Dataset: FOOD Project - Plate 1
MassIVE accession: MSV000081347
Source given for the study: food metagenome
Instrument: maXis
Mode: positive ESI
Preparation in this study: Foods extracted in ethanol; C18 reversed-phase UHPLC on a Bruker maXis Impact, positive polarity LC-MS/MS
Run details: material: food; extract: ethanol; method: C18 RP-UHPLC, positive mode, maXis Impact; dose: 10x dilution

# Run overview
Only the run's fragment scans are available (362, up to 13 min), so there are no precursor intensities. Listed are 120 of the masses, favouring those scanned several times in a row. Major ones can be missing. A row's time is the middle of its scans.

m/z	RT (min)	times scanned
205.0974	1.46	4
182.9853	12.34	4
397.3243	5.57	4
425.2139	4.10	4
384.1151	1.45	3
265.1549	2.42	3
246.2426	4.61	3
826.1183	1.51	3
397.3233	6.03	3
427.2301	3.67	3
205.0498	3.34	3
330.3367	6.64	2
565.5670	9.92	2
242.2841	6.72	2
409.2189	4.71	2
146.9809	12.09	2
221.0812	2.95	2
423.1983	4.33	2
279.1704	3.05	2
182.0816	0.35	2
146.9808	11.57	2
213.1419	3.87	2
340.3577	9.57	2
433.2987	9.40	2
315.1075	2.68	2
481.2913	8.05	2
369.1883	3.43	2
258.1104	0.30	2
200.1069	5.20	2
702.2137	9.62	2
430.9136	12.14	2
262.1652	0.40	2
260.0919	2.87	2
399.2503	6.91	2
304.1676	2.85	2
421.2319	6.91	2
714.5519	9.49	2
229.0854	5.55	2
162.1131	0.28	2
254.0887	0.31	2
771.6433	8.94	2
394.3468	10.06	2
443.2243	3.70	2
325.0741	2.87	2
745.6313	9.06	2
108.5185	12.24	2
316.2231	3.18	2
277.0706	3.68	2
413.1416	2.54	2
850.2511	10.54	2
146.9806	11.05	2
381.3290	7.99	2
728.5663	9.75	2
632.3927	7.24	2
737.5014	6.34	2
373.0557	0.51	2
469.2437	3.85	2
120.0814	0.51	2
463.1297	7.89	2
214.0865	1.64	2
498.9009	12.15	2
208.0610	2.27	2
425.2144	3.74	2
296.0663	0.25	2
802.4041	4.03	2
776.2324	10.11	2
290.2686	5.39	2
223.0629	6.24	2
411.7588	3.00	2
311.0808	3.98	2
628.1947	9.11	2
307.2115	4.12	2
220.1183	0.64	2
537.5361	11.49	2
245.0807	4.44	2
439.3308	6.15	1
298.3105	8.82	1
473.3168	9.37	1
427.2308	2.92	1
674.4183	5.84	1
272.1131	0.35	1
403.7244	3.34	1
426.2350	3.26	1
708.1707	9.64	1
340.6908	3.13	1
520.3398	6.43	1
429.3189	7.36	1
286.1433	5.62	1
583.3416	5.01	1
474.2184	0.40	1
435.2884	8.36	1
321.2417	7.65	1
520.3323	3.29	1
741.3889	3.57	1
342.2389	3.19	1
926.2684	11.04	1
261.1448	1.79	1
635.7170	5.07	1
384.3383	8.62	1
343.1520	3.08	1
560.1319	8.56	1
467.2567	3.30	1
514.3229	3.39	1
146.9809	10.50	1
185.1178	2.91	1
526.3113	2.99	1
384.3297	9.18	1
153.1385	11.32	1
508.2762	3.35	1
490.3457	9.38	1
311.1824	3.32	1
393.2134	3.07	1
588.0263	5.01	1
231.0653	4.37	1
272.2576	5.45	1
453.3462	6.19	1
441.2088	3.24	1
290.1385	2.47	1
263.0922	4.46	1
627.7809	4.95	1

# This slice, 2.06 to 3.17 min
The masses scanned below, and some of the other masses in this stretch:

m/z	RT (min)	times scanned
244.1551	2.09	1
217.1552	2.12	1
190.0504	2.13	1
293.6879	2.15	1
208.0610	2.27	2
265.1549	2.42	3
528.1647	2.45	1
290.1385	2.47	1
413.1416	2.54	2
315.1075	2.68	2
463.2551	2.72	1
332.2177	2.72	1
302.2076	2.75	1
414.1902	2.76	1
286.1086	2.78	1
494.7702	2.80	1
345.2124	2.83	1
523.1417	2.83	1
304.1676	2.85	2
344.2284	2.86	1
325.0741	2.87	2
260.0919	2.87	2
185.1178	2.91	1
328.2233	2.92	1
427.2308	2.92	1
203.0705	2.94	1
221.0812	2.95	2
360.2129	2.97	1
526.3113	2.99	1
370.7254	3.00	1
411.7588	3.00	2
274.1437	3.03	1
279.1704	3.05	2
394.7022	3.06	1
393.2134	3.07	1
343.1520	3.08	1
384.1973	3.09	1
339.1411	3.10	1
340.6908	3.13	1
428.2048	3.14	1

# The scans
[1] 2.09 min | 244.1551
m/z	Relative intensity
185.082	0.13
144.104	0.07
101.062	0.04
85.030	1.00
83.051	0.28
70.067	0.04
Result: [M]+ of CAR 5:1, C12H22NO4; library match, given at the level the spectrum supports. Double-bond position and branching are not determined.
Annotated peaks: 83.051 C5H7O+; 185.082 C9H13O4+

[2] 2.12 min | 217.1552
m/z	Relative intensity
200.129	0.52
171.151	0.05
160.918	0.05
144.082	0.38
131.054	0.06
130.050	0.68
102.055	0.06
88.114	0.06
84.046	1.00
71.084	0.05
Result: Ion formula probably C10H21N2O3+. This spectrum alone may not be enough to confirm it. Much of the strong signal is not assigned to this ion.

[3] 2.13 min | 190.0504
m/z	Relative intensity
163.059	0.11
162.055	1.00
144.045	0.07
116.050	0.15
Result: Likely Kynurenic acid, O=C(O)c1cc(=O)c2ccccc2[nH]1 (C10H7NO3, [M+H]+). Likely class: Quinolines and derivatives.
Chance of each structure for C10H7NO3 [M+H]+: Kynurenic acid, O=C(O)c1cc(=O)c2ccccc2[nH]1, p=0.80; 8-hydroxy-2-quinolinecarboxylic acid, O=C(O)c1ccc2cccc(O)c2n1, p=0.05; something else, p=0.15
Annotated peaks: 116.050 C8H6N+; 144.045 C9H6NO+; 162.055 C9H8NO2+

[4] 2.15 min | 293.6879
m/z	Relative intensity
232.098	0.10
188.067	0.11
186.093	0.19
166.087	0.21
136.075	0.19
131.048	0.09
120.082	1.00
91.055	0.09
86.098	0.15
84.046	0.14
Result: Low-mass fragments fit 91.055 C7H7+, 84.046 C4H6NO+.

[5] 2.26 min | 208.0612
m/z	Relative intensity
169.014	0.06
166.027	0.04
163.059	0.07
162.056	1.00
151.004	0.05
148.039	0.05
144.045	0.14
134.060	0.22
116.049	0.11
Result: Likely formula C10H9NO4 ([M+H]+, ion C10H10NO4+).
Chance of each structure for C10H9NO4 [M+H]+: 2-(7-hydroxy-2-oxo-1,3-dihydroindol-3-yl)acetic acid, O=C(O)CC1C(=O)Nc2c(O)cccc21, p=0.14; 2-(6-hydroxy-2-oxo-1,3-dihydroindol-3-yl)acetic acid, O=C(O)CC1C(=O)Nc2cc(O)ccc21, p=0.05; 2-(5-hydroxy-2-oxo-1,3-dihydroindol-3-yl)acetic acid, O=C(O)CC1C(=O)Nc2ccc(O)cc21 (in silico), p=0.03; something else, p=0.78
Annotated peaks: 116.049 C8H6N+; 134.060 C8H8NO+; 144.045 C9H6NO+; 148.039 C8H6NO2+; 162.056 C9H8NO2+

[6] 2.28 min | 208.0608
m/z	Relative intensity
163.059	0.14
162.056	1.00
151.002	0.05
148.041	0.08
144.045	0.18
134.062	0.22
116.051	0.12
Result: Likely formula C10H9NO4 ([M+H]+, ion C10H10NO4+). Likely class: Indoles and derivatives.
Chance of each structure for C10H9NO4 [M+H]+: 2-(7-hydroxy-2-oxo-1,3-dihydroindol-3-yl)acetic acid, O=C(O)CC1C(=O)Nc2c(O)cccc21, p=0.14; 2-(6-hydroxy-2-oxo-1,3-dihydroindol-3-yl)acetic acid, O=C(O)CC1C(=O)Nc2cc(O)ccc21, p=0.05; 2-(5-hydroxy-2-oxo-1,3-dihydroindol-3-yl)acetic acid, O=C(O)CC1C(=O)Nc2ccc(O)cc21 (in silico), p=0.03; something else, p=0.78
Annotated peaks: 116.051 C8H6N+; 134.062 C8H8NO+; 144.045 C9H6NO+; 148.041 C8H6NO2+; 162.056 C9H8NO2+

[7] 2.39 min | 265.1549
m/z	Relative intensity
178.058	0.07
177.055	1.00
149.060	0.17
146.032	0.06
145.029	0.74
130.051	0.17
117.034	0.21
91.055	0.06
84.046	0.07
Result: Tentative: Feruloylputrescine (C14H20N2O3, [M+H]+), COc1cc(C=CC(=O)NCCCCN)ccc1O, or a close isomer.
Annotated peaks: 117.034 C8H5O+; 145.029 C9H5O2+; 149.060 C9H9O2+; 177.055 C10H9O3+

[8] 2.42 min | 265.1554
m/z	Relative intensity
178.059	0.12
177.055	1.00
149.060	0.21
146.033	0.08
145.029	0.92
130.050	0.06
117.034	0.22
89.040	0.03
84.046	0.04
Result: Level 2: Feruloylputrescine | C14H20N2O3 | [M+H]+ | COc1cc(C=CC(=O)NCCCCN)ccc1O Stereochemistry is not determined.
Annotated peaks: 89.040 C7H5+; 117.034 C8H5O+; 145.029 C9H5O2+; 149.060 C9H9O2+; 177.055 C10H9O3+ feruloyl acylium

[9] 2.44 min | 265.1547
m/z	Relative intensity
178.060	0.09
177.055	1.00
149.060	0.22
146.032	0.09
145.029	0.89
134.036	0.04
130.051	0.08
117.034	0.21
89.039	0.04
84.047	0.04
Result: C14H20N2O3, seen as [M+H]+. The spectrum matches Feruloylputrescine, COc1cc(C=CC(=O)NCCCCN)ccc1O (MSI level 2). Isomers are not excluded.
Annotated peaks: 89.039 C7H5+; 117.034 C8H5O+; 145.029 C9H5O2+; 149.060 C9H9O2+; 177.055 C10H9O3+ feruloyl acylium

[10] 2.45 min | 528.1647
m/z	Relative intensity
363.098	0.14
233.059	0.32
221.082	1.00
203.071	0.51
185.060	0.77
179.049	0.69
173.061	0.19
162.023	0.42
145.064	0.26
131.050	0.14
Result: Ion formula probably C22H30N3O10S+.
Annotated peaks: 131.050 C9H7O+; 162.023 C5H8NO3S+; 173.061 C11H9O2+; 203.071 C12H11O3+; 221.082 C12H13O4+; 363.098 C20H15N2O5+

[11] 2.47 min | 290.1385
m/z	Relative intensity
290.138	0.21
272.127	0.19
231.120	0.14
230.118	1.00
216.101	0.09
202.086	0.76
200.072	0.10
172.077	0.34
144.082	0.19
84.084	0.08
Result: Likely formula C16H19NO4 ([M+H]+, ion C16H20NO4+). Likely class: Quinolines and derivatives.
Annotated peaks: 144.082 C10H10N+; 172.077 C11H10NO+; 200.072 C12H10NO2+; 202.086 C12H12NO2+; 216.101 C13H14NO2+; 230.118 C14H16NO2+; 272.127 C16H18NO3+; 290.138 C16H20NO4+ (precursor)

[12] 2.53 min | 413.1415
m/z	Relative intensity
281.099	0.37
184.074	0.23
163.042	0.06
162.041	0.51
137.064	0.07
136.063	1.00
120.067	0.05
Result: N6-Threonylcarbamoyladenosine, C15H20N6O8, [M+H]+, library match (level 2). SMILES C(O)C1OC(n2cnc3c(NC(=O)NC(C(=O)O)C(C)O)ncnc32)C(O)C1O.
Annotated peaks: 120.067 C4H10NO3+; 136.063 C5H6N5+ protonated adenine

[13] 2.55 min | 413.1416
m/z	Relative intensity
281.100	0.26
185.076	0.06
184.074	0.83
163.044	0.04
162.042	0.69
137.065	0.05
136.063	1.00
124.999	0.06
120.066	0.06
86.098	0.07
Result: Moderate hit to N6-Threonylcarbamoyladenosine, CC(O)C(NC(=O)Nc1ncnc2c1ncn2C1OC(CO)C(O)C1O)C(=O)O; C15H20N6O8 as [M+H]+. The formula is firmer than the structure.
Annotated peaks: 120.066 C4H10NO3+; 136.063 C5H6N5+; 162.042 C6H4N5O+; 281.100 C10H13N6O4+

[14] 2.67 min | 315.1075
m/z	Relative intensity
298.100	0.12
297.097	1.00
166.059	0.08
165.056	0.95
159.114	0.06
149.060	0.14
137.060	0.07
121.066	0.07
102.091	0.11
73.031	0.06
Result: Mass differences fit H2O to 297.097. Low-mass fragments fit 121.066 C8H9O+.

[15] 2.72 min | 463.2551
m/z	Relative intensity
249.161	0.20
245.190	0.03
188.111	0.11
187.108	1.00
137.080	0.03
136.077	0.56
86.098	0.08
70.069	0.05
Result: Ion formula C23H35N4O6+; adduct and structure open.
Annotated peaks: 86.098 C5H12N+; 136.077 C8H10NO+; 187.108 C8H15N2O3+; 249.161 C14H21N2O2+

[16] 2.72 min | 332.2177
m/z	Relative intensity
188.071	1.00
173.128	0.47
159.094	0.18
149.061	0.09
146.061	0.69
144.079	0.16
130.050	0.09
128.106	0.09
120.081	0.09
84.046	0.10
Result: Ion formula probably C15H30N3O5+.
Annotated peaks: 120.081 C8H10N+; 130.050 C5H8NO3+; 146.061 C9H8NO+; 149.061 C9H9O2+; 173.128 C8H17N2O2+

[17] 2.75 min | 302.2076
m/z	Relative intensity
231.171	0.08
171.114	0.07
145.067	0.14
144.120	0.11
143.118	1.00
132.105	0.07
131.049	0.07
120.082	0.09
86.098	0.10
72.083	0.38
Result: Likely formula C14H27N3O4 ([M+H]+, ion C14H28N3O4+).
Chance of each structure for C14H27N3O4 [M+H]+: Ala-Val-Ile, CCC(C)C(NC(=O)C(NC(=O)C(C)N)C(C)C)C(=O)O, p=0.17; Ala-Val-Leu, CC(C)CC(NC(=O)C(NC(=O)C(C)N)C(C)C)C(=O)O, p=0.12; something else, p=0.71
Annotated peaks: 86.098 C5H12N+; 120.082 C8H10N+; 131.049 C9H7O+; 143.118 C7H15N2O+; 145.067 C10H9O+; 171.114 C8H15N2O2+; 231.171 C11H23N2O3+

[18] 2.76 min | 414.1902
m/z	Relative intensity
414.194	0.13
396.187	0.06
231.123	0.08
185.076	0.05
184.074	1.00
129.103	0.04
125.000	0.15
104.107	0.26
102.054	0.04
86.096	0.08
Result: A weak lead: LPC 8:1;O2, C16H32NO9P, [M+H]+.
Annotated peaks: 86.096 C5H12N+; 104.107 C5H14NO+; 125.000 C2H6O4P+; 184.074 C5H15NO4P+; 231.123 C11H19O5+; 414.194 C16H33NO9P+ (precursor)

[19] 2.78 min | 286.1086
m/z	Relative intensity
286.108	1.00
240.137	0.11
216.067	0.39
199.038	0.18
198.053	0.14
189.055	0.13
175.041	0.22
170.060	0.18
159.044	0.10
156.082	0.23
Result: Low-mass fragments fit 156.082 C11H10N+. Ranked ion formulas (unconfirmed): C16H16NO4+, score 0.40.

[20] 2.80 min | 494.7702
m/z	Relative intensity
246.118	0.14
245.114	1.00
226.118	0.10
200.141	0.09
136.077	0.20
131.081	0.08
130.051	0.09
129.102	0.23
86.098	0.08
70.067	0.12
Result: Low-mass fragments fit 136.077 C8H10NO+, 131.081 C5H11N2O2+, 130.051 C5H8NO3+, 86.098 C5H12N+.

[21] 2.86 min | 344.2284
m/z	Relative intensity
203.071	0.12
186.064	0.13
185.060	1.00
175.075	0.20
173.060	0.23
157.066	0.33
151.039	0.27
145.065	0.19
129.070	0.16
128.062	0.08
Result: Ion formula C14H34NO8+; adduct and structure open. This scan alone may not settle the call.

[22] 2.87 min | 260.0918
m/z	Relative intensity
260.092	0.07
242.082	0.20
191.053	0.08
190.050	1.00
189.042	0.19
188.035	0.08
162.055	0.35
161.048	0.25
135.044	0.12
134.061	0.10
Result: Likely formula C14H13NO4 ([M+H]+, ion C14H14NO4+).
Annotated peaks: 134.061 C8H8NO+; 135.044 C8H7O2+; 162.055 C9H8NO2+; 188.035 C10H6NO3+; 190.050 C10H8NO3+; 242.082 C14H12NO3+; 260.092 C14H14NO4+ (precursor)

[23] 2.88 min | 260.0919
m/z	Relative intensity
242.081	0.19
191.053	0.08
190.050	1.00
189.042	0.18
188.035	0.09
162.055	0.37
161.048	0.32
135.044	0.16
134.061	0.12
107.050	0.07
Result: Likely formula C14H13NO4 ([M+H]+, ion C14H14NO4+).
Annotated peaks: 107.050 C7H7O+; 134.061 C8H8NO+; 135.044 C8H7O2+; 162.055 C9H8NO2+; 188.035 C10H6NO3+; 190.050 C10H8NO3+; 242.081 C14H12NO3+

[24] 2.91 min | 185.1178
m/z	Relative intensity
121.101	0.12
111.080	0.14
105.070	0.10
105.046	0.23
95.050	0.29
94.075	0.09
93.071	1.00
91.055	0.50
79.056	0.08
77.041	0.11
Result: Likely formula C10H16O3 ([M+H]+, ion C10H17O3+).
Annotated peaks: 91.055 C7H7+; 93.071 C7H9+; 95.050 C6H7O+; 105.070 C8H9+; 111.080 C7H11O+; 121.101 C9H13+

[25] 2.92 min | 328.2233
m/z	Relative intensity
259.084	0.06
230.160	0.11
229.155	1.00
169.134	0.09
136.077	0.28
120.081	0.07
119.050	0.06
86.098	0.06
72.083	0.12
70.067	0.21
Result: Likely formula C16H29N3O4 ([M+H]+, ion C16H30N3O4+).
Chance of each structure for C16H29N3O4 [M+H]+: Diprotin B, CC(C)CC(NC(=O)C1CCCN1C(=O)C(N)C(C)C)C(=O)O, p=0.31; CCC(C)C(NC(=O)C1CCCN1C(=O)C(N)C(C)C)C(=O)O, p=0.10; something else, p=0.59
Annotated peaks: 86.098 C5H12N+; 119.050 C8H7O+; 120.081 C8H10N+; 136.077 C8H10NO+; 169.134 C9H17N2O+; 229.155 C11H21N2O3+

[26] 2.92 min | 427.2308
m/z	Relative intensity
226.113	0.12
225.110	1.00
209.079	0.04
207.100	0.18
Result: Ion formula probably C20H36NaO8+.
Annotated peaks: 207.100 C10H16NaO3+; 225.110 C10H18NaO4+

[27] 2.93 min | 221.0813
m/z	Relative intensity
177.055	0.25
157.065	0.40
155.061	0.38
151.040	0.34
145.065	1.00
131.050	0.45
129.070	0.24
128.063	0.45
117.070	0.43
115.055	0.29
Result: Ion formula C12H13O4+; adduct and structure open.
Annotated peaks: 115.055 C9H7+; 117.070 C9H9+; 129.070 C10H9+; 131.050 C9H7O+; 145.065 C10H9O+; 151.040 C8H7O3+; 157.065 C11H9O+; 177.055 C10H9O3+

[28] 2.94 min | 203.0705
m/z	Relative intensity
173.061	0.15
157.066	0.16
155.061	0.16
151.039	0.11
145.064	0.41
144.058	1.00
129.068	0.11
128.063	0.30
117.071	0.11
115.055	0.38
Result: Ion formula C12H11O3+; adduct and structure open.
Annotated peaks: 115.055 C9H7+; 117.071 C9H9+; 145.064 C10H9O+; 151.039 C8H7O3+; 157.066 C11H9O+; 173.061 C11H9O2+

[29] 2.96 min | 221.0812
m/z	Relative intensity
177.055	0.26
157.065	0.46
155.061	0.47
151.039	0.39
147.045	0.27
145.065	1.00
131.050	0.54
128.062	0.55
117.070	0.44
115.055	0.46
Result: Ion formula C12H13O4+; adduct and structure open.
Annotated peaks: 115.055 C9H7+; 117.070 C9H9+; 131.050 C9H7O+; 145.065 C10H9O+; 147.045 C9H7O2+; 151.039 C8H7O3+; 157.065 C11H9O+; 177.055 C10H9O3+

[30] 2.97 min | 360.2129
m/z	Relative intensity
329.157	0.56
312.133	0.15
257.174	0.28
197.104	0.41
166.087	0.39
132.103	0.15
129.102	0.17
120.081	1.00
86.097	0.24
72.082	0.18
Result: Low-mass fragments fit 132.103 C6H14NO2+, 120.081 C8H10N+, 86.097 C5H12N+. Ranked ion formulas (unconfirmed): C16H30N3O6+, score 0.09.

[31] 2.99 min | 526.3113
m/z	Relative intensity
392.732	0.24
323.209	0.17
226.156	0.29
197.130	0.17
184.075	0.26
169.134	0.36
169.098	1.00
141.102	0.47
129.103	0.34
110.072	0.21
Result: Ranked ion formulas (unconfirmed): C26H44N3O8+, score 0.11.

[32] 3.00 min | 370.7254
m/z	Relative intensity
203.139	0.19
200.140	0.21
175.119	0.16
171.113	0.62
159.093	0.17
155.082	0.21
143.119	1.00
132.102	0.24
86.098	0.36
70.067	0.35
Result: Low-mass fragments fit 86.098 C5H12N+.

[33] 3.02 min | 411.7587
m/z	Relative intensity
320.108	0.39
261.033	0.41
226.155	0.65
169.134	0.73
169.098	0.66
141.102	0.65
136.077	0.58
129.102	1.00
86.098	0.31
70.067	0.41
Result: Low-mass fragments fit 86.098 C5H12N+.

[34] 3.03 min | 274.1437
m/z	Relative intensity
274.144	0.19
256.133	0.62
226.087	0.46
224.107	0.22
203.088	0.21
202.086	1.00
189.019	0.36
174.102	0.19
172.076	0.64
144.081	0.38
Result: Likely formula C16H19NO3 ([M+H]+, ion C16H20NO3+). Likely class: Quinolines and derivatives.
Chance of each structure: COc1c(CC2OC2(C)C)c(=O)n(C)c2ccccc12 as [M+H]+, p=0.14; Edulinine, COc1c(CC(O)C(C)(C)O)c(=O)n(C)c2ccccc12 as [M+H-H2O]+, p=0.11; Orijanone, COc1c(CC(=O)C(C)C)c(=O)n(C)c2ccccc12 as [M+H]+, p=0.11; COc1c2c(nc3c(C)cccc13)OC(C(C)(C)O)C2 as [M+H]+ (in silico), p=0.06; something else, p=0.58
Annotated peaks: 144.081 C10H10N+; 172.076 C11H10NO+; 202.086 C12H12NO2+; 224.107 C15H14NO+; 226.087 C14H12NO2+; 256.133 C16H18NO2+; 274.144 C16H20NO3+ (precursor)

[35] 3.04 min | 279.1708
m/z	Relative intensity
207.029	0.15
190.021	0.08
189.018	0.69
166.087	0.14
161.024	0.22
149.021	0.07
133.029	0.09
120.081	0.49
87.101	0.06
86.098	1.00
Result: Likely formula C15H22N2O3 ([M+H]+, ion C15H23N2O3+). Likely class: Carboxylic acids and derivatives.
Chance of each structure for C15H22N2O3 [M+H]+: H-Leu-Phe-OH, CC(C)CC(N)C(=O)NC(Cc1ccccc1)C(=O)O, p=0.13; H-Ile-Phe, CCC(C)C(N)C(=O)NC(Cc1ccccc1)C(=O)O, p=0.03; something else, p=0.84
Annotated peaks: 86.098 C5H12N+; 120.081 C8H10N+; 133.029 C8H5O2+; 166.087 C9H12NO2+

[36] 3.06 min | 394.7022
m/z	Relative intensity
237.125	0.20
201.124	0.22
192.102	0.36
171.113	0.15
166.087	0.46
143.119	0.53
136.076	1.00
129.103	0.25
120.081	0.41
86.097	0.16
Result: Low-mass fragments fit 86.097 C5H12N+.

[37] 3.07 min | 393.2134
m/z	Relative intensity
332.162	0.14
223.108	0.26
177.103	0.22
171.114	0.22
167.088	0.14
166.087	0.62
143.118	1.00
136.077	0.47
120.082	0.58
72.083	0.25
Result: Likely formula C19H28N4O5 ([M+H]+, ion C19H29N4O5+).
Annotated peaks: 120.082 C8H10N+; 136.077 C8H10NO+; 143.118 C7H15N2O+; 166.087 C9H12NO2+; 171.114 C8H15N2O2+; 177.103 C10H13N2O+; 223.108 C11H15N2O3+; 332.162 C17H22N3O4+

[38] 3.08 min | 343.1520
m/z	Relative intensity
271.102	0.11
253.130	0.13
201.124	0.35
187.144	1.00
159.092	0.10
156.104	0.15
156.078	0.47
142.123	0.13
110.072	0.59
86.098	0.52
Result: Low-mass fragments fit 159.092 C10H11N2+, 156.104 C8H14NO2+, 86.098 C5H12N+. Ranked ion formulas (unconfirmed): C16H19N6O3+, score 0.08.

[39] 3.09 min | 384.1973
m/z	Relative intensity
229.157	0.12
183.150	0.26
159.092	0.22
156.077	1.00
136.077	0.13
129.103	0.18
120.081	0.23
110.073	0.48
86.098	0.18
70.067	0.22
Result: Low-mass fragments fit 136.077 C8H10NO+, 120.081 C8H10N+, 86.098 C5H12N+.

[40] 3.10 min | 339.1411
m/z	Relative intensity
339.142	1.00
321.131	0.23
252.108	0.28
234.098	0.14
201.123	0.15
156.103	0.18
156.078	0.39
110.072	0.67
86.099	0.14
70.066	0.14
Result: Ion formula probably C13H19N6O5+.
Annotated peaks: 70.066 C4H8N+; 110.072 C5H8N3+; 156.078 C6H10N3O2+; 156.103 C8H14NO2+; 201.123 C9H17N2O3+; 234.098 C10H12N5O2+; 252.108 C10H14N5O3+; 321.131 C13H17N6O4+; 339.142 C13H19N6O5+ (precursor)

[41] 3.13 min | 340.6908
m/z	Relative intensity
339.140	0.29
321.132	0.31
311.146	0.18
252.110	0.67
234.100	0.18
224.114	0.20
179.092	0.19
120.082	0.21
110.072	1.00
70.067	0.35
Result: Low-mass fragments fit 120.082 C8H10N+.

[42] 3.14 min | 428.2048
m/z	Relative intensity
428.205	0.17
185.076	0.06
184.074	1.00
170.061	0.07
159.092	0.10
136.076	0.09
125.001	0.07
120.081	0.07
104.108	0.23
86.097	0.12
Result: Likely the lipid LPC 9:1;O2 (C17H34NO9P, [M+H]+).
Annotated peaks: 86.097 C5H12N+; 104.108 C5H14NO+; 120.081 C8H10N+; 125.001 C2H6O4P+; 136.076 C8H10NO+; 170.061 C11H8NO+; 184.074 C5H15NO4P+; 428.205 C17H35NO9P+ (precursor)

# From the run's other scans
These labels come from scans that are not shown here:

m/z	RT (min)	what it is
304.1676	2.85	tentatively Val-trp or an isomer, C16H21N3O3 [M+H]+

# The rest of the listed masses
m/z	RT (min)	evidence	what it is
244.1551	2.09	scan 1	putatively CAR 5:1, C12H22NO4 [M]+
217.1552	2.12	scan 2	tentatively C10H21N2O3+ (the spectrum may be mixed)
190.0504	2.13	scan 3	likely Kynurenic acid, C10H7NO3 [M+H]+
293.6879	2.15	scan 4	unknown
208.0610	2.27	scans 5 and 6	probably C10H9NO4 [M+H]+
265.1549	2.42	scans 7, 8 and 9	putatively Feruloylputrescine, C14H20N2O3 [M+H]+
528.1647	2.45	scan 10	tentatively C22H30N3O10S+
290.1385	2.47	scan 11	probably C16H19NO4 [M+H]+
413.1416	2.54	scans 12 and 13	putatively N6-Threonylcarbamoyladenosine, C15H20N6O8 [M+H]+
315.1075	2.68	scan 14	unknown
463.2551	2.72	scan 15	C23H35N4O6+
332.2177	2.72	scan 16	tentatively C15H30N3O5+
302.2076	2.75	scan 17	probably C14H27N3O4 [M+H]+
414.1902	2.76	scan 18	tentatively LPC 8:1;O2, C16H32NO9P [M+H]+
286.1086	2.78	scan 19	unknown
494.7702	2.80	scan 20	unknown
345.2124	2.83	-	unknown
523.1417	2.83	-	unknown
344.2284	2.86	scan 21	probably C14H34NO8+
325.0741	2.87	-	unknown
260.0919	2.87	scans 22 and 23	probably C14H13NO4 [M+H]+
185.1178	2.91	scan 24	probably C10H16O3 [M+H]+
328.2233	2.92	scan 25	probably C16H29N3O4 [M+H]+
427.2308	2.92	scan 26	tentatively C20H36NaO8+
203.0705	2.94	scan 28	C12H11O3+
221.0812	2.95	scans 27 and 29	C12H13O4+
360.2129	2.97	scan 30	unknown
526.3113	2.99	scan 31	unknown
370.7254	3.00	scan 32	unknown
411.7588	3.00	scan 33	unknown
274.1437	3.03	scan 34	probably C16H19NO3 [M+H]+
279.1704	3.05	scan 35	probably C15H22N2O3 [M+H]+
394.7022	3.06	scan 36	unknown
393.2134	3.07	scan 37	probably C19H28N4O5 [M+H]+
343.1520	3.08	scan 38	unknown
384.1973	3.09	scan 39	unknown
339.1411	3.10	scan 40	tentatively C13H19N6O5+
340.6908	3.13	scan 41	unknown
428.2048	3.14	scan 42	likely LPC 9:1;O2, C17H34NO9P [M+H]+